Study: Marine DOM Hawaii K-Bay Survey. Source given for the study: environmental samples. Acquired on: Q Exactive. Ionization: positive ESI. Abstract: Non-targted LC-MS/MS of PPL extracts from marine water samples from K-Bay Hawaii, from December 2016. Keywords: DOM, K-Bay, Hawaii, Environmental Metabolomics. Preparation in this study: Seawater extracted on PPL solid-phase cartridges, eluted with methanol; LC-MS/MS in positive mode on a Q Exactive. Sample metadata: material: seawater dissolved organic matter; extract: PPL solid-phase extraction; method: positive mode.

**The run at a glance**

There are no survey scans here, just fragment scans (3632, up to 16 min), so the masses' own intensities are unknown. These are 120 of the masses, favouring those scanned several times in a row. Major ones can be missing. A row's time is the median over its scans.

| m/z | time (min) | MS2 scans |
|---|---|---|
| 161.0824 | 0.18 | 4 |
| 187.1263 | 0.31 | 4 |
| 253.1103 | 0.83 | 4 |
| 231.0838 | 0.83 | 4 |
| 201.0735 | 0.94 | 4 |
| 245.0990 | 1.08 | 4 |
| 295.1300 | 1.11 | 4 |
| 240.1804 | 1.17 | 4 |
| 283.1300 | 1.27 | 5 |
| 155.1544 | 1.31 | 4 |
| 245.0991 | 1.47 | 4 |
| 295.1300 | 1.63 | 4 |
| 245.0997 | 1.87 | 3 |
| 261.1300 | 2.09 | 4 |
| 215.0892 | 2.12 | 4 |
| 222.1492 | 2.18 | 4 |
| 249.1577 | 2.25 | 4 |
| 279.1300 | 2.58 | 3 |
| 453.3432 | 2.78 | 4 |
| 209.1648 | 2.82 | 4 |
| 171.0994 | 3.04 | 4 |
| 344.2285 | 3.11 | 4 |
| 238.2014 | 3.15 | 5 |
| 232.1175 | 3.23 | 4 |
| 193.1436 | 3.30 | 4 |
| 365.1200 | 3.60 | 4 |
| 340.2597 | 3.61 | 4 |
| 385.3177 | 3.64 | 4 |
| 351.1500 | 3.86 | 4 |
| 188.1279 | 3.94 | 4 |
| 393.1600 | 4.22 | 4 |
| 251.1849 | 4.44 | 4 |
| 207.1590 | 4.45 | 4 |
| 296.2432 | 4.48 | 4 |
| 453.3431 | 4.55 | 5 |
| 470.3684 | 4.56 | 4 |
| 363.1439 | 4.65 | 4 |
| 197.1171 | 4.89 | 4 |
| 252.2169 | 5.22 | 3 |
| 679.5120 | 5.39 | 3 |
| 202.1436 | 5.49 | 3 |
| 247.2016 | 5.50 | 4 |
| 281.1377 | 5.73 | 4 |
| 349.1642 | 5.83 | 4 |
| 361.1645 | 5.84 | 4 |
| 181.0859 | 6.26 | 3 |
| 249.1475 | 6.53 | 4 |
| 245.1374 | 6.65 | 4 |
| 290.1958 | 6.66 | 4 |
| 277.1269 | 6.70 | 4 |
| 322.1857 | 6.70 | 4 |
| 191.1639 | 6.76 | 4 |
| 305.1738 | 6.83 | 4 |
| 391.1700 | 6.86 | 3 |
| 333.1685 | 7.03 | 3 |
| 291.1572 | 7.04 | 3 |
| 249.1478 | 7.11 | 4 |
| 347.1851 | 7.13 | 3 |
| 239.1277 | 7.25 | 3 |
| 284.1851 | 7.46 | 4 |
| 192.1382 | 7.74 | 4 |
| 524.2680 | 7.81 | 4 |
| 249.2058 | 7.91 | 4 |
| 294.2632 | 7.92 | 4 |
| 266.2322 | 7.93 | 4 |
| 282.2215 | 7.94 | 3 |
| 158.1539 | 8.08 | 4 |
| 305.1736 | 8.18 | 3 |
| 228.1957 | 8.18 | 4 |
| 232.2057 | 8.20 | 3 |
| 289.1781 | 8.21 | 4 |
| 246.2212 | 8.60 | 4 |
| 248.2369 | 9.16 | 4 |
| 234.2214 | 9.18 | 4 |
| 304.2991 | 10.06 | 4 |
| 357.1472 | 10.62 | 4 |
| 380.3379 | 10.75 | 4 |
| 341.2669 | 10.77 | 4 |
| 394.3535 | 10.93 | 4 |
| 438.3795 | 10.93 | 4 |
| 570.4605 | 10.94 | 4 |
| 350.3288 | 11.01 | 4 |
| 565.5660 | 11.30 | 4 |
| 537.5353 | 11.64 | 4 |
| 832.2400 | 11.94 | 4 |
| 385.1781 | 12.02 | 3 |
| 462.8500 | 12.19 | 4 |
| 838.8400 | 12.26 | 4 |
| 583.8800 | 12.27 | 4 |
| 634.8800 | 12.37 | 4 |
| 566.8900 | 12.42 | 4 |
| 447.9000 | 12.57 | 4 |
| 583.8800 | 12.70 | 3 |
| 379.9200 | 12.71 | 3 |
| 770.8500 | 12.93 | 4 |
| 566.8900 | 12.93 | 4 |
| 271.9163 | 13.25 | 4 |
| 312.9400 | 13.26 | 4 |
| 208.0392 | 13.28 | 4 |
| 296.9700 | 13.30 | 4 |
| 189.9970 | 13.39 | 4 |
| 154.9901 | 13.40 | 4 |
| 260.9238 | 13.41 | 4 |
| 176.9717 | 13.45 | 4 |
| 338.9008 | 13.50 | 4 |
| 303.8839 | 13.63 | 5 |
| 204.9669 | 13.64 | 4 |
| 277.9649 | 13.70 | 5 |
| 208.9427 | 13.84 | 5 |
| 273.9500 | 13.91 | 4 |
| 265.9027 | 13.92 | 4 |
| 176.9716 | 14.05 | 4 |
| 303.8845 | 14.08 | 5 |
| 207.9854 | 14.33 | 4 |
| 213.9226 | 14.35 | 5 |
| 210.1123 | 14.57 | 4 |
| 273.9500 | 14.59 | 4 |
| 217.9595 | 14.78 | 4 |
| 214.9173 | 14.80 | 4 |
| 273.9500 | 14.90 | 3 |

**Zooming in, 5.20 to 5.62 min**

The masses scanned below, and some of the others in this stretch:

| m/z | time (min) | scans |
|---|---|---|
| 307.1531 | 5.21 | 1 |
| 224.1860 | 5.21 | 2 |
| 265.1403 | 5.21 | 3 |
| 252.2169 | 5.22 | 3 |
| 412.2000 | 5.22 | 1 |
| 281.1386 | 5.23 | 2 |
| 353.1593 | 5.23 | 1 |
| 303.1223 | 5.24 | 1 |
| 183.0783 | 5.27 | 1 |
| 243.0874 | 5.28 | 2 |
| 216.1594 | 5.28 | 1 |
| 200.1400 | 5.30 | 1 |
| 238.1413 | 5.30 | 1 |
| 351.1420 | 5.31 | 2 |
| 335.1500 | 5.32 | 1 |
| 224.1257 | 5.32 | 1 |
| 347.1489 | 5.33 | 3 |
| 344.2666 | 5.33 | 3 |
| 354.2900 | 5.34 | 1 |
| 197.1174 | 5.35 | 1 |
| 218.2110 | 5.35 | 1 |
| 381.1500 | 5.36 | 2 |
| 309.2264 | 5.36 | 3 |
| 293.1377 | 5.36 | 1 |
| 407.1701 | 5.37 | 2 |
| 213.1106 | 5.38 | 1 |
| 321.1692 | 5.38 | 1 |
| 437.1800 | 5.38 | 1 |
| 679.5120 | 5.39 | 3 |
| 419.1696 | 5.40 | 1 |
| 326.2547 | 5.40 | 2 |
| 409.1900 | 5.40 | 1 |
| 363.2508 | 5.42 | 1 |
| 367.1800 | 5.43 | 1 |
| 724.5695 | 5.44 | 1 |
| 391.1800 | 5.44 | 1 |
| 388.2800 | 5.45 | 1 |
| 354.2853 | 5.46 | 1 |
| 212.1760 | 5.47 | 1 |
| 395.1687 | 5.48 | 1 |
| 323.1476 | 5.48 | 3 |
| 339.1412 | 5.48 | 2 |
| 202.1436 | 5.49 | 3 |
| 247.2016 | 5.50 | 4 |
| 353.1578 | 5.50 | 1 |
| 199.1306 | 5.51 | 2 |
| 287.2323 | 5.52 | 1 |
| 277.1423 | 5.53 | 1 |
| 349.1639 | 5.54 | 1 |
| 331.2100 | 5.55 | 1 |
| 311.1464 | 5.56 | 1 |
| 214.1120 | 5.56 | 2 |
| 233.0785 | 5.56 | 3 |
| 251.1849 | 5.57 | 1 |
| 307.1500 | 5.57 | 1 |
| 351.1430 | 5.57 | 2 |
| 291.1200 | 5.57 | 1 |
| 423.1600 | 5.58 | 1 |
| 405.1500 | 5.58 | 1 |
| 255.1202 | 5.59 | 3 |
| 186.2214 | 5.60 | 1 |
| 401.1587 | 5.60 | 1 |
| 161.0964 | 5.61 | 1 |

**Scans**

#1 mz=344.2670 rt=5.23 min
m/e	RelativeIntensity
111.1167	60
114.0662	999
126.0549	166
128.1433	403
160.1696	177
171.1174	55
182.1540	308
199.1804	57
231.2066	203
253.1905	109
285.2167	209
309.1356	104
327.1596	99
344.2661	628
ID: Small ions: 160.1696 C9H22NO+, 128.1433 C8H18N+, 111.1167 C8H15+.

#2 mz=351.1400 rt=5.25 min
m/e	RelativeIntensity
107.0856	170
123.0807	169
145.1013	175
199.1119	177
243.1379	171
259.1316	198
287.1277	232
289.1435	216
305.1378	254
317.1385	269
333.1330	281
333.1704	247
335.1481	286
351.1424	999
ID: Reads as metal adduct ion. (p = 0.56)

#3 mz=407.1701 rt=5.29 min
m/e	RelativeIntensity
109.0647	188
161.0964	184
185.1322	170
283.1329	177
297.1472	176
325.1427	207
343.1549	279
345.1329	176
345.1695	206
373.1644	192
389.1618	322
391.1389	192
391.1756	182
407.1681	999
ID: Likely formula C21H26O8 ([M+H]+, ion C21H27O8+). This scan alone may not settle the call. (p = 0.78).
Annotated peaks: 407.1681 = precursor; 391.1389 = C20H23O8+ (loss of CH4); 389.1618 = C21H25O7+ (loss of H2O); 345.1695 = C20H25O5+ (loss of CH2O3); 345.1329 = C19H21O6+ (loss of C2H6O2); 343.1549 = C20H23O5+ (loss of CH2O2 + H2O); 325.1427 = C20H21O4+; 297.1472 = C19H21O3+; 283.1329 = C18H19O3+; 185.1322 = C14H17+; 161.0964 = C11H13O+; 109.0647 = C7H9O+

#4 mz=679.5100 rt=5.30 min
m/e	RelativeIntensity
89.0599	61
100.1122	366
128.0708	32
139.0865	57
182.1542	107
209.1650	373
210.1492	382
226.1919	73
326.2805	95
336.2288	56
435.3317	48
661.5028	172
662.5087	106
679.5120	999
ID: [M+H]+ of C36H66N6O6; a weak lead is O=C1CCCCC(=O)NCCCCCCNC(=O)CCCCC(=O)NCCCCCCNC(=O)CCCCC(=O)NCCCCCCN1 or something close to it. (p = 0.51). Class: Lactams.
Annotated peaks: 679.5120 = precursor; 662.5087 = C36H66N6O5+•; 661.5028 = C36H65N6O5+ (loss of H2O); 336.2288 = C18H30N3O3+; 326.2805 = C18H36N3O2+; 226.1919 = C12H24N3O+; 210.1492 = C12H20NO2+; 209.1650 = C12H21N2O+; 182.1542 = C11H20NO+; 139.0865 = C7H11N2O+; 128.0708 = C6H10NO2+; 100.1122 = C6H14N+
Possible structures for C36H66N6O6 [M+H]+ (probability): 0.35 O=C1CCCCC(=O)NCCCCCCNC(=O)CCCCC(=O)NCCCCCCNC(=O)CCCCC(=O)NCCCCCCN1; 0.65 other

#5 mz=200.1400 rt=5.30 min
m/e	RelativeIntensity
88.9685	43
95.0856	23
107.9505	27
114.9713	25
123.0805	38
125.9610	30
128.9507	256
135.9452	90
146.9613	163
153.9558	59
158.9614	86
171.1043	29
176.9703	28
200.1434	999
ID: Reads as inorganic or metal-containing ion. (p = 0.80)

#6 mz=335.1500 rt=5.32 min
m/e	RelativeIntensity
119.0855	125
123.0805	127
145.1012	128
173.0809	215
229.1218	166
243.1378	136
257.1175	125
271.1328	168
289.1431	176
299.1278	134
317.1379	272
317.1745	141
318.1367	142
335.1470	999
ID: Likely formula C18H22O6 ([M+H]+, ion C18H23O6+). (p = 0.80).
Annotated peaks: 335.1470 = precursor; 317.1379 = C18H21O5+ (loss of H2O); 299.1278 = C18H19O4+ (loss of 2 H2O); 289.1431 = C17H21O4+ (loss of CH2O2); 271.1328 = C17H19O3+ (loss of CH2O2 + H2O); 257.1175 = C16H17O3+ (loss of C2H6O3); 243.1378 = C16H19O2+ (loss of C2H4O4); 229.1218 = C15H17O2+; 173.0809 = C8H13O4+; 145.1012 = C11H13+; 123.0805 = C8H11O+; 119.0855 = C9H11+

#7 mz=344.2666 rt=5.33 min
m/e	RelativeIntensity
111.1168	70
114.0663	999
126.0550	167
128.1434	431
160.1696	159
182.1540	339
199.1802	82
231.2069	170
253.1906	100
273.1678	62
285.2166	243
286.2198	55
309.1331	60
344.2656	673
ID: Small ions: 160.1696 C9H22NO+, 128.1434 C8H18N+, 111.1168 C8H15+.

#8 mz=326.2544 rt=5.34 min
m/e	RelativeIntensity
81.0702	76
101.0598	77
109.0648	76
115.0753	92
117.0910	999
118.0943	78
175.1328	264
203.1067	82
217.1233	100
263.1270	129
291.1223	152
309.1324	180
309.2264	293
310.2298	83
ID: Likely formula C15H32O6 ([M+NH4]+, ion C15H36NO6+). (p = 0.94). Class: Organooxygen compounds.
Annotated peaks: 309.2264 = C15H33O6+ (loss of NH3); 175.1328 = C9H19O3+; 117.0910 = C6H13O2+; 115.0753 = C6H11O2+; 109.0648 = C7H9O+; 101.0598 = C5H9O2+; 81.0702 = C6H9+

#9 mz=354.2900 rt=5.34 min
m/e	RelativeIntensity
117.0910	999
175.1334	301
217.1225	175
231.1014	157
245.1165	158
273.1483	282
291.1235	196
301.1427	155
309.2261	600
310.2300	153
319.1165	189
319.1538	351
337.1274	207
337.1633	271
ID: Unassigned.

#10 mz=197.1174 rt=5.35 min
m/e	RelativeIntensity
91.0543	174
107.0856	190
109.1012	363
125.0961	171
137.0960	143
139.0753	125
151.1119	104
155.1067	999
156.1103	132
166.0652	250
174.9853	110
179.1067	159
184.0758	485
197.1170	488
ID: Neutral losses: H2O to 179.1067, C2H2O to 155.1067, CH2O2 to 151.1119, C2H4O2 to 137.0960. Small ions: 109.1012 C8H13+, 107.0856 C8H11+, 91.0543 C7H7+. Possible markers: 91.0543 (benzyl or tropylium).

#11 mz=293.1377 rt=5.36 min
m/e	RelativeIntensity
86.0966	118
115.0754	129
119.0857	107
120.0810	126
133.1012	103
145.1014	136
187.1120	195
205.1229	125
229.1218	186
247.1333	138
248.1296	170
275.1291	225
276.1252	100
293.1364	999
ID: Neutral losses: CH2O2 to 247.1333, CH2O2 + H2O to 229.1218. Small ions: 145.1014 C11H13+, 133.1012 C10H13+, 120.0810 C8H10N+, 119.0857 C9H11+, 86.0966 C5H12N+. Possible markers: 120.0810 (phenylalanine immonium), 86.0966 (leucine or isoleucine immonium).

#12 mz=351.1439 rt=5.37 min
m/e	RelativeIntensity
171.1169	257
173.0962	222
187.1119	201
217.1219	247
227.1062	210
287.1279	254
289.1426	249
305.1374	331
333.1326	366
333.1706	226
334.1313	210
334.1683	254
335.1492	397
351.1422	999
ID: Likely formula C18H22O7 ([M+H]+, ion C18H23O7+). (p = 0.79).
Annotated peaks: 351.1422 = precursor; 333.1326 = C18H21O6+ (loss of H2O); 305.1374 = C17H21O5+ (loss of CH2O2); 289.1426 = C17H21O4+ (loss of CH2O3); 287.1279 = C17H19O4+ (loss of CH2O2 + H2O); 227.1062 = C15H15O2+; 217.1219 = C14H17O2+; 187.1119 = C13H15O+; 173.0962 = C12H13O+; 171.1169 = C13H15+

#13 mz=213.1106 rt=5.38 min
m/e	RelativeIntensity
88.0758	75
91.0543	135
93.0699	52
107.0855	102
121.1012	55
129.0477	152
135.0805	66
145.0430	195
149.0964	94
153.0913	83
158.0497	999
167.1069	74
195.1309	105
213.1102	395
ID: Best ion formula, uncertain: C11H17O4+. This scan alone may not settle the call. Much of the strong signal is not assigned to this ion.

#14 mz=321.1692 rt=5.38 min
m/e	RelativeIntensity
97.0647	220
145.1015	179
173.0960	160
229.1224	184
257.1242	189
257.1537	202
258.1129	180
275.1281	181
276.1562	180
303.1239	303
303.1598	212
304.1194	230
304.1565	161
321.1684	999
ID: Likely formula C18H24O5 ([M+H]+, ion C18H25O5+). (p = 0.74).
Annotated peaks: 321.1684 = precursor; 303.1598 = C18H23O4+ (loss of H2O); 275.1281 = C16H19O4+ (loss of C2H6O); 257.1537 = C17H21O2+ (loss of CH2O2 + H2O); 229.1224 = C15H17O2+ (loss of C3H8O3); 173.0960 = C12H13O+; 145.1015 = C11H13+; 97.0647 = C6H9O+

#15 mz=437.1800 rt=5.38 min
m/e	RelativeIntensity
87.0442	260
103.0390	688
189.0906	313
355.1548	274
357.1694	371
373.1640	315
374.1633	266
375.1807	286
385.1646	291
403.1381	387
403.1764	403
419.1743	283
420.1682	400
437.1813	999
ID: Best ion formula, uncertain: C22H29O9+. (p = 0.60).
Annotated peaks: 437.1813 = precursor; 403.1381 = C21H23O8+; 375.1807 = C21H27O6+ (loss of CH2O3); 373.1640 = C21H25O6+ (loss of CH2O2 + H2O); 357.1694 = C21H25O5+ (loss of CH4O4); 355.1548 = C21H23O5+; 189.0906 = C12H13O2+; 103.0390 = C4H7O3+; 87.0442 = C4H7O2+

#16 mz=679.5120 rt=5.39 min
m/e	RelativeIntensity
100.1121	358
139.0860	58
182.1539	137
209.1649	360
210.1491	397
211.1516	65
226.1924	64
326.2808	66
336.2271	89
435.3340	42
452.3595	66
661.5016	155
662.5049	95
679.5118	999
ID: [M+H]+ of C36H66N6O6; a weak lead is O=C1CCCCC(=O)NCCCCCCNC(=O)CCCCC(=O)NCCCCCCNC(=O)CCCCC(=O)NCCCCCCN1 or something close to it. (p = 0.51). Class: Lactams.
Annotated peaks: 679.5118 = precursor; 662.5049 = C36H66N6O5+•; 661.5016 = C36H65N6O5+ (loss of H2O); 452.3595 = C24H46N5O3+; 435.3340 = C24H43N4O3+; 336.2271 = C18H30N3O3+; 326.2808 = C18H36N3O2+; 226.1924 = C12H24N3O+; 210.1491 = C12H20NO2+; 209.1649 = C12H21N2O+; 182.1539 = C11H20NO+; 139.0860 = C7H11N2O+; 100.1121 = C6H14N+
Possible structures for C36H66N6O6 [M+H]+ (probability): 0.35 O=C1CCCCC(=O)NCCCCCCNC(=O)CCCCC(=O)NCCCCCCNC(=O)CCCCC(=O)NCCCCCCN1; 0.65 other

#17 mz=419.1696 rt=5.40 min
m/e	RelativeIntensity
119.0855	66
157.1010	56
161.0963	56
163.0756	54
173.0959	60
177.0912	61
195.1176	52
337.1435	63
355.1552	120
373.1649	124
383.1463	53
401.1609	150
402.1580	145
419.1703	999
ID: Likely formula C22H26O8 ([M+H]+, ion C22H27O8+). (p = 0.84).
Annotated peaks: 419.1703 = precursor; 401.1609 = C22H25O7+ (loss of H2O); 383.1463 = C22H23O6+ (loss of 2 H2O); 373.1649 = C21H25O6+ (loss of CH2O2); 355.1552 = C21H23O5+ (loss of CH2O2 + H2O); 337.1435 = C21H21O4+; 195.1176 = C15H15+; 177.0912 = C11H13O2+; 173.0959 = C12H13O+; 163.0756 = C10H11O2+; 161.0963 = C11H13O+; 157.1010 = C12H13+; 119.0855 = C9H11+

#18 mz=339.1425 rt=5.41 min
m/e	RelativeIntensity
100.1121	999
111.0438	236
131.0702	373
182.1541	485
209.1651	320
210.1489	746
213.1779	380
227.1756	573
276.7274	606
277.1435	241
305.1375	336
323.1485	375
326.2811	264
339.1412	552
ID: Best ion formula, uncertain: C17H23O7+. This scan alone may not settle the call.

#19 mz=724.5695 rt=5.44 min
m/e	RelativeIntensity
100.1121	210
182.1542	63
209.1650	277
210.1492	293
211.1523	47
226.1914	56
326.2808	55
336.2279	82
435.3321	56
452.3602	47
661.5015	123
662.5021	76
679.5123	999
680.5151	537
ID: Neutral losses: C2H7N to 679.5123. Small ions: 100.1121 C6H14N+.

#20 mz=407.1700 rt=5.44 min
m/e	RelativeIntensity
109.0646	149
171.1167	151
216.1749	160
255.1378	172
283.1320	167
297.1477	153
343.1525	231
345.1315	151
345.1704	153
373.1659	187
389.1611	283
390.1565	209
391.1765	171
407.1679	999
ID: Best ion formula, uncertain: C21H27O8+. (p = 0.69).
Annotated peaks: 407.1679 = precursor; 389.1611 = C21H25O7+ (loss of H2O); 345.1704 = C20H25O5+ (loss of CH2O3); 345.1315 = C19H21O6+ (loss of C2H6O2); 343.1525 = C20H23O5+ (loss of CH2O2 + H2O); 297.1477 = C19H21O3+; 283.1320 = C18H19O3+; 255.1378 = C17H19O2+; 171.1167 = C13H15+; 109.0646 = C7H9O+

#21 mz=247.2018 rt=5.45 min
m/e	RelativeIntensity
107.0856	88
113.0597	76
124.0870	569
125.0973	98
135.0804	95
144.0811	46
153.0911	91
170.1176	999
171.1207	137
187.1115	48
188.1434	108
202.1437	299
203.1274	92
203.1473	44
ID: Best ion formula, uncertain: C12H27N2O3+. (p = 0.53).
Annotated peaks: 202.1437 = C10H20NO3+ (loss of C2H7N); 170.1176 = C9H16NO2+; 135.0804 = C9H11O+; 125.0973 = C8H13O+; 113.0597 = C6H9O2+; 107.0856 = C8H11+

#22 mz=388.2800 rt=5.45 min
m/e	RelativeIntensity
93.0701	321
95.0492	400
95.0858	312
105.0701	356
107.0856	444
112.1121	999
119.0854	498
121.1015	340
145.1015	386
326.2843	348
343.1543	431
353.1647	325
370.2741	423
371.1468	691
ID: Small ions: 145.1015 C11H13+, 121.1015 C9H13+, 119.0854 C9H11+, 112.1121 C7H14N+, 107.0856 C8H11+, 105.0701 C8H9+, 95.0858 C7H11+, 93.0701 C7H9+.

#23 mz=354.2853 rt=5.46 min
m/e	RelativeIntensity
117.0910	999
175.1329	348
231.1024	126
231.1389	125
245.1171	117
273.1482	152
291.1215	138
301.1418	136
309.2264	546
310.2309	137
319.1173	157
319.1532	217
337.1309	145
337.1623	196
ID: Likely formula C17H36O6 ([M+NH4]+, ion C17H40NO6+). This scan alone may not settle the call. (p = 0.80).
Annotated peaks: 309.2264 = C15H33O6+ (loss of C2H7N); 175.1329 = C9H19O3+; 117.0910 = C6H13O2+

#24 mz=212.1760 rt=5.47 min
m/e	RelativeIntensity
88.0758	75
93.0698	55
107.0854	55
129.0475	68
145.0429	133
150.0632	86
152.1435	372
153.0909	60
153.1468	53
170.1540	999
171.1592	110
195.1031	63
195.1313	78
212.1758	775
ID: Likely formula C11H21N3O ([M+H]+, ion C11H22N3O+). This scan alone may not settle the call. (p = 0.76).
Annotated peaks: 212.1758 = precursor; 170.1540 = C10H20NO+ (loss of CH2N2); 152.1435 = C10H18N+ (loss of CH4N2O); 107.0854 = C8H11+; 93.0698 = C7H9+; 88.0758 = C4H10NO+

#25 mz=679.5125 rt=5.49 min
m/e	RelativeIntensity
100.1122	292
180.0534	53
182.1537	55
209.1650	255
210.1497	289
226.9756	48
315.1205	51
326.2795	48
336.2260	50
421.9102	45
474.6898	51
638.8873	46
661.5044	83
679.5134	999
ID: Likely formula C36H66N6O6 ([M+H]+, ion C36H67N6O6+). (p = 0.84).
Annotated peaks: 679.5134 = precursor; 661.5044 = C36H65N6O5+ (loss of H2O); 326.2795 = C18H36N3O2+; 315.1205 = C14H15N6O3+; 210.1497 = C12H20NO2+; 209.1650 = C12H21N2O+; 182.1537 = C11H20NO+; 180.0534 = C8H8N2O3+•; 100.1122 = C6H14N+
Possible structures for C36H66N6O6 [M+H]+ (probability): 0.45 O=C1CCCCC(=O)NCCCCCCNC(=O)CCCCC(=O)NCCCCCCNC(=O)CCCCC(=O)NCCCCCCN1; 0.04 O=C1CCCCCNC(=O)CCCCCNC(=O)CCCCCNC(=O)CCCCCNC(=O)CCCCCNC(=O)CCCCCN1; 0.51 other

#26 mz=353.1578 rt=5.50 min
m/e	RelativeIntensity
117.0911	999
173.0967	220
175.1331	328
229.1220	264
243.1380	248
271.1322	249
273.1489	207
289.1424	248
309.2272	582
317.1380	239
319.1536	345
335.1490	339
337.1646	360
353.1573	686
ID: Best ion formula, uncertain: C18H25O7+. This scan alone may not settle the call. (p = 0.75).
Annotated peaks: 353.1573 = precursor; 335.1490 = C18H23O6+ (loss of H2O); 317.1380 = C18H21O5+ (loss of 2 H2O); 289.1424 = C17H21O4+ (loss of CH2O2 + H2O); 273.1489 = C17H21O3+ (loss of CH4O4); 271.1322 = C17H19O3+; 243.1380 = C16H19O2+; 229.1220 = C15H17O2+; 175.1331 = C9H19O3+; 173.0967 = C12H13O+; 117.0911 = C6H13O2+

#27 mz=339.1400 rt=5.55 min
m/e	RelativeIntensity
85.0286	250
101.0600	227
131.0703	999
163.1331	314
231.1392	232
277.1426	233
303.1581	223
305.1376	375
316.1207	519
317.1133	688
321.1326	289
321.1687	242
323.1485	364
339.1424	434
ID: Best ion formula, uncertain: C15H24NaO7+. This spectrum alone may not be enough to confirm it. (p = 0.61).
Annotated peaks: 339.1424 = precursor; 321.1326 = C15H22NaO6+ (loss of H2O); 277.1426 = C14H22NaO4+ (loss of CH2O3); 163.1331 = C8H19O3+; 131.0703 = C6H11O3+; 101.0600 = C5H9O2+; 85.0286 = C4H5O2+

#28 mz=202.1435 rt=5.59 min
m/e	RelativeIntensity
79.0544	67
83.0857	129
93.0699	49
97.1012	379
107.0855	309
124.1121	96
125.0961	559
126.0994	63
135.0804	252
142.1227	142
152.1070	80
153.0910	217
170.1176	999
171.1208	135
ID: Likely formula C10H19NO3 ([M+H]+, ion C10H20NO3+). (p = 0.99). Class: Fatty Acyls.
Annotated peaks: 170.1176 = C9H16NO2+ (loss of CH4O); 153.0910 = C9H13O2+; 152.1070 = C9H14NO+; 142.1227 = C8H16NO+ (loss of C2H4O2); 135.0804 = C9H11O+; 125.0961 = C8H13O+ (loss of C2H7NO2); 124.1121 = C8H14N+ (loss of C2H6O3); 107.0855 = C8H11+; 97.1012 = C7H13+; 93.0699 = C7H9+; 83.0857 = C6H11+; 79.0544 = C6H7+
Possible structures for C10H19NO3 [M+H]+ (probability): 0.42 methyl 9-amino-9-oxononanoate, COC(=O)CCCCCCCC(N)=O; 0.03 10-amino-10-oxodecanoic acid, NC(=O)CCCCCCCCC(=O)O; 0.03 8-amino-3,6-dimethyl-8-oxooctanoic acid, CC(CCC(C)CC(=O)O)CC(N)=O; 0.52 other

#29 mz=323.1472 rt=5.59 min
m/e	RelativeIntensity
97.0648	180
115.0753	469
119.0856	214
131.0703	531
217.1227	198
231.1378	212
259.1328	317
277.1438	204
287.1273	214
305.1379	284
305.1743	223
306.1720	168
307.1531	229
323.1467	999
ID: Likely formula C17H22O6 ([M+H]+, ion C17H23O6+). (p = 0.91).
Annotated peaks: 323.1467 = precursor; 305.1379 = C17H21O5+ (loss of H2O); 287.1273 = C17H19O4+ (loss of 2 H2O); 277.1438 = C16H21O4+ (loss of CH2O2); 259.1328 = C16H19O3+ (loss of CH2O2 + H2O); 231.1378 = C15H19O2+ (loss of C2H4O4); 217.1227 = C14H17O2+; 131.0703 = C6H11O3+; 119.0856 = C9H11+; 115.0753 = C6H11O2+; 97.0648 = C6H9O+

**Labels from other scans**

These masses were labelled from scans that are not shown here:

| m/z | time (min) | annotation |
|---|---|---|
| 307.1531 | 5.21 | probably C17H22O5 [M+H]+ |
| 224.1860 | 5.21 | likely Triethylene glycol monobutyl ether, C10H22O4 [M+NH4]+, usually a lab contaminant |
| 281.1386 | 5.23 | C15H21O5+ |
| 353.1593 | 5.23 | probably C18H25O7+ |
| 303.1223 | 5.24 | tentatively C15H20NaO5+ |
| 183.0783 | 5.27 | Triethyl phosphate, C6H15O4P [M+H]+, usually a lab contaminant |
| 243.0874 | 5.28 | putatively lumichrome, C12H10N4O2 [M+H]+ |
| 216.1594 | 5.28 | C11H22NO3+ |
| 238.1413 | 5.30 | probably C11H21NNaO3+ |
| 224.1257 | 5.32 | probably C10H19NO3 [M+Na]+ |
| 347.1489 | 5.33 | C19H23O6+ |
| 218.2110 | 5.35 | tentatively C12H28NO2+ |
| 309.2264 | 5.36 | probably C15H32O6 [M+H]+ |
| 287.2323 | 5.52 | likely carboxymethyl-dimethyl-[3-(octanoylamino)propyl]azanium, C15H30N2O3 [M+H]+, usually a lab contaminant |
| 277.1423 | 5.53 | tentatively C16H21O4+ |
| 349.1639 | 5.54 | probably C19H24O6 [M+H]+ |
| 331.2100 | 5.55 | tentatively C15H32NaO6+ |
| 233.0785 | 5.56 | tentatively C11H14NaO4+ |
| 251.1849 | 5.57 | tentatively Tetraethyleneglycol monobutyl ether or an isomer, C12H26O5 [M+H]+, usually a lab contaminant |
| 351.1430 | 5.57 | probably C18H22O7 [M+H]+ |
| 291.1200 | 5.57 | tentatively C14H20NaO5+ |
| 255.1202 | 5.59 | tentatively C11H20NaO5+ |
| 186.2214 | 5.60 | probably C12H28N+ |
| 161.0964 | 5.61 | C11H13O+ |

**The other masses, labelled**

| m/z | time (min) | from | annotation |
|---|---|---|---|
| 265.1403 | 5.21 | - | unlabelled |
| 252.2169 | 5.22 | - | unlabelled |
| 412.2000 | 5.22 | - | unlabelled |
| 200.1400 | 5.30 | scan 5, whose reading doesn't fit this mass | unlabelled |
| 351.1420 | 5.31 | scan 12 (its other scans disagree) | probably C18H22O7 [M+H]+ |
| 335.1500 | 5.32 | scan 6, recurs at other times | probably C18H22O6 [M+H]+ (perhaps background, or a peak's tail) |
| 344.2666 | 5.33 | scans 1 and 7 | unlabelled |
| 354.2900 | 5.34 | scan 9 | unlabelled |
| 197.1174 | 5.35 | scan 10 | unlabelled |
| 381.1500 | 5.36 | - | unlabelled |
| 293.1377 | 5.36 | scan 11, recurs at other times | unlabelled (perhaps background, or a peak's tail) |
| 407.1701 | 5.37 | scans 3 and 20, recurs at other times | probably C21H26O8 [M+H]+ (perhaps background, or a peak's tail) |
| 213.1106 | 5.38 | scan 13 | tentatively C11H17O4+ (the spectrum may be mixed) |
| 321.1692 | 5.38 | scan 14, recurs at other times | probably C18H24O5 [M+H]+ (perhaps background, or a peak's tail) |
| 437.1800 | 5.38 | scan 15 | tentatively C22H29O9+ |
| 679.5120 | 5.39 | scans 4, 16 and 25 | tentatively O=C1CCCCC(=O)NCCCCCCNC(=O)CCCCC(=O)NCCCCCCNC(=O)CCCCC(=O)NCCCCCCN1 or an isomer, C36H66N6O6 [M+H]+, usually a lab contaminant |
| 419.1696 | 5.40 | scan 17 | probably C22H26O8 [M+H]+ |
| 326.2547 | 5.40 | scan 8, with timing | probably [M+NH4]+ of the molecule that gives 309.2264 (C15H32O6) |
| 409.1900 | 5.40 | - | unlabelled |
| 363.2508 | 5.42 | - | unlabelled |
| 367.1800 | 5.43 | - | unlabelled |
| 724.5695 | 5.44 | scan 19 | unlabelled |
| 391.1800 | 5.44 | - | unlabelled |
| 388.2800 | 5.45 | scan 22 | unlabelled |
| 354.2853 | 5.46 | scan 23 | probably C17H36O6 [M+NH4]+ |
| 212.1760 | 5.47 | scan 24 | probably C11H21N3O [M+H]+ |
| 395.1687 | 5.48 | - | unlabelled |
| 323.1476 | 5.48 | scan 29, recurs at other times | probably C17H22O6 [M+H]+ (perhaps background, or a peak's tail) |
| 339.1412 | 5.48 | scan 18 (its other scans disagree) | tentatively C17H23O7+ |
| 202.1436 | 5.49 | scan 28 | probably C10H19NO3 [M+H]+ |
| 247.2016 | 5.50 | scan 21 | tentatively C12H27N2O3+ |
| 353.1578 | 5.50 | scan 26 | tentatively C18H25O7+ |
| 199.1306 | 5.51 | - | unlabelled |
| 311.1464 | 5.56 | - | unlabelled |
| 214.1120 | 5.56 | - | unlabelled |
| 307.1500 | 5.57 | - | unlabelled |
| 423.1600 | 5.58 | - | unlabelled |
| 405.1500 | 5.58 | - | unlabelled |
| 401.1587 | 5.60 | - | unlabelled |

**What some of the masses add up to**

- At 5.36 min, 2 masses probably come from one molecule, C15H32O6: 309.2264 [M+H]+ and 326.2547 [M+NH4]+.